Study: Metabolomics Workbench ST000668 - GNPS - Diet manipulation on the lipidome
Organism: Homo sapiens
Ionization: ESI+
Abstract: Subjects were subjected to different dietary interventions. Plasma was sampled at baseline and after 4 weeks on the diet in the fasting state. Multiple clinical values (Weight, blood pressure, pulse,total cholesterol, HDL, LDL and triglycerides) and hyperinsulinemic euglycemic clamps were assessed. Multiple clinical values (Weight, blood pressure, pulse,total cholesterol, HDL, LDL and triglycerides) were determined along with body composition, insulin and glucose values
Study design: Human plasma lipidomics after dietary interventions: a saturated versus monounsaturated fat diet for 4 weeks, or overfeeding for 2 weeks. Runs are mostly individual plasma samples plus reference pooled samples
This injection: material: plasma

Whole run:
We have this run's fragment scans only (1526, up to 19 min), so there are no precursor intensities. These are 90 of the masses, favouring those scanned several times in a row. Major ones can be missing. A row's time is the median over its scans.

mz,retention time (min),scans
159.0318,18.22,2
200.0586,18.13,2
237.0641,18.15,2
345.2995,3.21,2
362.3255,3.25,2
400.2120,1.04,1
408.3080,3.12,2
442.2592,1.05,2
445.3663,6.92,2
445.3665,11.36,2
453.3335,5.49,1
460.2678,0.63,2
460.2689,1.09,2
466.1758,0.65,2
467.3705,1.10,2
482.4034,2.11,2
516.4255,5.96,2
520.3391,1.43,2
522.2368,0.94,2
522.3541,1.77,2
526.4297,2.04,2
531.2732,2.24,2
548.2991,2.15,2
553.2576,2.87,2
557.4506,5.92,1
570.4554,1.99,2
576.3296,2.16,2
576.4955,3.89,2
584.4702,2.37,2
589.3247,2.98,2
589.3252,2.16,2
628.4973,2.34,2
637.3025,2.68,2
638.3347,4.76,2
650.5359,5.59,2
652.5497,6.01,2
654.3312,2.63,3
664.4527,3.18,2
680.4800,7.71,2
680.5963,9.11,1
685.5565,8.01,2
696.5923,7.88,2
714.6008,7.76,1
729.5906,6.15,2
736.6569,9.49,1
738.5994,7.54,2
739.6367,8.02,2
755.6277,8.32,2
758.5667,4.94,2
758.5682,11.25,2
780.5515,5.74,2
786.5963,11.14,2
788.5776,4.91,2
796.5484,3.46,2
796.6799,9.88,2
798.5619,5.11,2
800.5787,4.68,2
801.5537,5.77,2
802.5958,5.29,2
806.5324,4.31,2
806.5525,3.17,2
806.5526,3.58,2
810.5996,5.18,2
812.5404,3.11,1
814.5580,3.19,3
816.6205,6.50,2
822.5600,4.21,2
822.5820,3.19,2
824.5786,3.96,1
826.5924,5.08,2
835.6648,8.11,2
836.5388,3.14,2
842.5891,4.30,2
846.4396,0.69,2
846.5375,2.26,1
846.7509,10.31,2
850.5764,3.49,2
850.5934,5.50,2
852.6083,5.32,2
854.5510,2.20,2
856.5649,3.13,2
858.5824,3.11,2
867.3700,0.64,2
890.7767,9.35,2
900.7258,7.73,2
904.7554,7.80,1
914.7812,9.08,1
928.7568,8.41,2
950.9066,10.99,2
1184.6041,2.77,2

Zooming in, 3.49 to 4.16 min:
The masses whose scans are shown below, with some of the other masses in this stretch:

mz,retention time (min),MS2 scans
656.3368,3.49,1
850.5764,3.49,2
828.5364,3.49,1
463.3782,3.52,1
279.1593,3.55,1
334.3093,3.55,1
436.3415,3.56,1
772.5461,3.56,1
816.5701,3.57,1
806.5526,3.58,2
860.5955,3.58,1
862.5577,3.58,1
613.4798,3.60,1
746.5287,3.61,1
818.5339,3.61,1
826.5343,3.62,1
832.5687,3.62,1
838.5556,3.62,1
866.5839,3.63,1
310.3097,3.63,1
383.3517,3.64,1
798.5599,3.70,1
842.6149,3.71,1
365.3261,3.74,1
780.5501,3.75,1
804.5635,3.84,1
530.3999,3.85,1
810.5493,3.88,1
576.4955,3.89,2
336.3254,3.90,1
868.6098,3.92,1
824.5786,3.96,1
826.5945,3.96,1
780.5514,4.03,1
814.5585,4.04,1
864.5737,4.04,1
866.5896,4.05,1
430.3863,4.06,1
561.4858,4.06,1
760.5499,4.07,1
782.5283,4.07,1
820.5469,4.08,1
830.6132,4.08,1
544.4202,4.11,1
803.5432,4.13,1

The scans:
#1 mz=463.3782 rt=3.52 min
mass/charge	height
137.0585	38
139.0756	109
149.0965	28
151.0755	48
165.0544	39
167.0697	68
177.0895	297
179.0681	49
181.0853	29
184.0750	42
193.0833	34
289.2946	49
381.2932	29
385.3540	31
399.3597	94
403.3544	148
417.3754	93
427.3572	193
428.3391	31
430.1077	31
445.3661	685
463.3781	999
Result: Assigned product ions: 445.3661 C29H49O3+, 427.3572 C29H47O2+, 403.3544 C27H47O2+, 177.0895 C11H13O2+. Ion C29H51O4+, likely [M+H]+ of C29H50O4; structure open. (p = 0.85).
Possible structures for C29H50O4 [M+H]+ (probability): CC1=C(C)C(=O)C2(CCC(C)(O)CCCC(C)CCCC(C)CCCC(C)C)OC2(C)C1=O: 12%; Alpha-Tocospiro A, CC(=O)C1(O)C(C)=C(C)C(=O)C12CCC(C)(CCCC(C)CCCC(C)CCCC(C)C)O2: 11%; CC1=C(CCC(C)(O)CCCC(C)CCCC(C)CCCC(C)C)C(=O)C2(C)OC2(C)C1=O: 11%; CC(=O)C12OC(C)(CCCC(C)CCCC(C)CCCC(C)C)CCC1(O)C(=O)C(C)=C2C: 5%; CC1=C2CCC(C)(CCCC(C)CCCC(C)CCCC(C)C)OC23OC3(C)C(C)(O)C1=O: 3%; other: 58%

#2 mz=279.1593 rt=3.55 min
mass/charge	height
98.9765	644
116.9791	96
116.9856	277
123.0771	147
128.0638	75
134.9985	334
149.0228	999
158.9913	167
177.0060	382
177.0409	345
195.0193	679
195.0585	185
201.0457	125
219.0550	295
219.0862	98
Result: Ion C16H23O4+, likely [M+H]+ of C16H22O4; structure open. Much of the strong signal is not assigned to this ion.

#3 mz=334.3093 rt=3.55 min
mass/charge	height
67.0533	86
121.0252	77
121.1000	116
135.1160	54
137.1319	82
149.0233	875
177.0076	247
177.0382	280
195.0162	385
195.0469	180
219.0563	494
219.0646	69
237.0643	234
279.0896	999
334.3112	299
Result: Tentative composition C22H40NO+. This scan alone may not settle the call. Much of the strong signal is not assigned to this ion.

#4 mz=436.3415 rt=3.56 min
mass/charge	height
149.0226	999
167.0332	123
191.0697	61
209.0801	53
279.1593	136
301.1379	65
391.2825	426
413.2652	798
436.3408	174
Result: Mass differences fit C2H7N to 391.2825. Ion C26H46NO4+, likely [M+NH4]+ of C26H42O4; structure open. (p = 0.88) Class: Benzene and substituted derivatives. This scan alone may not settle the call.

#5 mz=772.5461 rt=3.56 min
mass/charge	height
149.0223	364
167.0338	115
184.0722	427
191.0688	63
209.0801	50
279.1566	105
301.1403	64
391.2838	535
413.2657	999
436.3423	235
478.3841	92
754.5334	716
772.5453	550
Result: Mass differences fit H2O to 754.5334. Tentative composition C42H79NO9P+. This ion alone may not settle the call. (p = 0.77)

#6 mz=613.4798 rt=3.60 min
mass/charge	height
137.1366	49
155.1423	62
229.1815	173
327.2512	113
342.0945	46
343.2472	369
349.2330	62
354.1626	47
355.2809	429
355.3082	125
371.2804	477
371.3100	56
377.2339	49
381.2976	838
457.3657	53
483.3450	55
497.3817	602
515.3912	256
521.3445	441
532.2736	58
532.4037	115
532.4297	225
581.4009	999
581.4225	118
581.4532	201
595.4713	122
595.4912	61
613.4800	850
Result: Mass differences fit H2O to 595.4713, CH4O to 581.4532.

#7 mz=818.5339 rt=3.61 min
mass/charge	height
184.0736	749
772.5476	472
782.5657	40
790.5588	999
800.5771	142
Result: Tentative composition C44H78NNaO9P+. This ion alone may not settle the call.

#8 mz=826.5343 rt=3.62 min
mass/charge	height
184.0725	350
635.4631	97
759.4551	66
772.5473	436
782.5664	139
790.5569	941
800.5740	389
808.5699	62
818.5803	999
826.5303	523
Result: Tentative composition C48H77NO8P+. Much of the strong signal is not assigned to this ion.

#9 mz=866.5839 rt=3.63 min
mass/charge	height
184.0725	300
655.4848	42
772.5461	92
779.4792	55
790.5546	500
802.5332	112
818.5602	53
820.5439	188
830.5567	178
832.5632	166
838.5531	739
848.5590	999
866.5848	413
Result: Mass differences fit C2H4 to 838.5531, C2H6O to 820.5439.

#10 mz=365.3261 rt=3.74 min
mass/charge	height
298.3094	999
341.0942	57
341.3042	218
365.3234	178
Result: Ranked ion formulas (unconfirmed): C21H41N4O+ 0.11.

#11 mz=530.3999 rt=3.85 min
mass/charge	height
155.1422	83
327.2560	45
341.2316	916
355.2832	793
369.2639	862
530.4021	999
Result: Peaks explained: 369.2639 C21H37O5+, 355.2832 C21H39O4+, 341.2316 C19H33O5+, 155.1422 C10H19O+. Ion C29H56NO7+, likely [M+NH4]+ of C29H52O7; structure open. (p = 0.71)

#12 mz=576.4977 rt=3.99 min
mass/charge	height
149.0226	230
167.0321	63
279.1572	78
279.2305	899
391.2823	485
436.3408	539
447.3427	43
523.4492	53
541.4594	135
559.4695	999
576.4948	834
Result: Peaks explained: 559.4695 C36H63O4+, 436.3408 C26H46NO4+, 391.2823 C24H39O4+, 279.2305 C18H31O2+. Composition C36H66NO4+; not identified further. (p = 0.96)

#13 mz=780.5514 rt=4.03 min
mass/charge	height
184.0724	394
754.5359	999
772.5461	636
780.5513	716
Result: Peaks explained: 754.5359 C42H77NO8P+, 184.0724 C5H15NO4P+. Ion C44H79NO8P+, likely [M+H]+ of C44H78NO8P; structure open. (p = 0.81) Class: Glycerophospholipids.

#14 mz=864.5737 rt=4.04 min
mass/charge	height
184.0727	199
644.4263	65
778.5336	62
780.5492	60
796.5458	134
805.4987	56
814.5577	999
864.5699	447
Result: Peaks explained: 814.5577 C44H81NO10P+, 184.0727 C5H15NO4P+. Tentative composition C48H83NO10P+. (p = 0.63)

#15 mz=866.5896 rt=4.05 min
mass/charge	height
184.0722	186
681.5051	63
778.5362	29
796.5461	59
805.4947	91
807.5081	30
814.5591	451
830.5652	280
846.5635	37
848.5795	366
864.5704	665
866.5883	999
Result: Mass differences fit H2O to 848.5795, 2 H2O to 830.5652. Fragment formulas: 848.5795 C48H83NO9P+, 830.5652 C48H81NO8P+, 814.5591 C44H81NO10P+, 184.0722 C5H15NO4P+. Tentative composition C48H85NO10P+. (p = 0.61)

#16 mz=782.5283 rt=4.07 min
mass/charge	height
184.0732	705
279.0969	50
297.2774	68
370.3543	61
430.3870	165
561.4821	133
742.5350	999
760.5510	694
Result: Fragment formulas: 430.3870 C25H52NO4+, 297.2774 C19H37O2+, 184.0732 C5H15NO4P+. Tentative composition C43H77NO9P+.

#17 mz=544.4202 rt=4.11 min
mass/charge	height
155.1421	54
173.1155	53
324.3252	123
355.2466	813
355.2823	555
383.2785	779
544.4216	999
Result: Peaks explained: 383.2785 C22H39O5+, 355.2823 C21H39O4+, 355.2466 C20H35O5+. Tentative composition C30H58NO7+.

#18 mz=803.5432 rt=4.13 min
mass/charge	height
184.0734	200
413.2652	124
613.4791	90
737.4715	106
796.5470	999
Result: Tentative composition C48H76NaO8+. Much of the strong signal is not assigned to this ion.

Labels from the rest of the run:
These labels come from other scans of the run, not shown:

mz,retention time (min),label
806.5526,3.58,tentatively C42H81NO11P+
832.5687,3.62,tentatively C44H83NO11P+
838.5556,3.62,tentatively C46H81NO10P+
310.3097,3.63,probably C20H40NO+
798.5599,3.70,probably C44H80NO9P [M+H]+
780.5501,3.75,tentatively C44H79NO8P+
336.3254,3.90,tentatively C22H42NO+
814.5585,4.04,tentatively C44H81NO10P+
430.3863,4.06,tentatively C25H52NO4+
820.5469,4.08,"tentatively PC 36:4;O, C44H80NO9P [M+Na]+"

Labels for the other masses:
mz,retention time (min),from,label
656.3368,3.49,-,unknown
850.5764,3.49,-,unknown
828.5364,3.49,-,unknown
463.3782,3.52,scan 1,probably C29H50O4 [M+H]+
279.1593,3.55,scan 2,probably C16H22O4 [M+H]+ (the spectrum may be mixed)
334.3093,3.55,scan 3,tentatively C22H40NO+ (the spectrum may be mixed)
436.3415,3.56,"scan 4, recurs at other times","probably C26H42O4 [M+NH4]+ (perhaps background, or a peak's tail)"
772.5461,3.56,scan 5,tentatively C42H79NO9P+
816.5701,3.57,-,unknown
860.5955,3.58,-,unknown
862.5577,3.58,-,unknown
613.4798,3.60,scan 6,unknown
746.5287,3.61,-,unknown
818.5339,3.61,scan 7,tentatively C44H78NNaO9P+
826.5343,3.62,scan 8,tentatively C48H77NO8P+ (the spectrum may be mixed)
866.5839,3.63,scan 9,unknown
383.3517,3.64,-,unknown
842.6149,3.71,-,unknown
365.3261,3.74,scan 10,unknown
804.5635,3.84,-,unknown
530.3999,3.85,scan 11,probably C29H52O7 [M+NH4]+
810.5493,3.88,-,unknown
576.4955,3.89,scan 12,C36H66NO4+
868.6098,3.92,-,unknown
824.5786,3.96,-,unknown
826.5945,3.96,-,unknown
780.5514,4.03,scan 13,probably C44H78NO8P [M+H]+
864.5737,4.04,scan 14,tentatively C48H83NO10P+
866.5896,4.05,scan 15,tentatively C48H85NO10P+
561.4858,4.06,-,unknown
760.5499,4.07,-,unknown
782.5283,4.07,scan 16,tentatively C43H77NO9P+
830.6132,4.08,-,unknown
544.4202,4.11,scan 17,tentatively C30H58NO7+
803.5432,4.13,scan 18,tentatively C48H76NaO8+ (the spectrum may be mixed)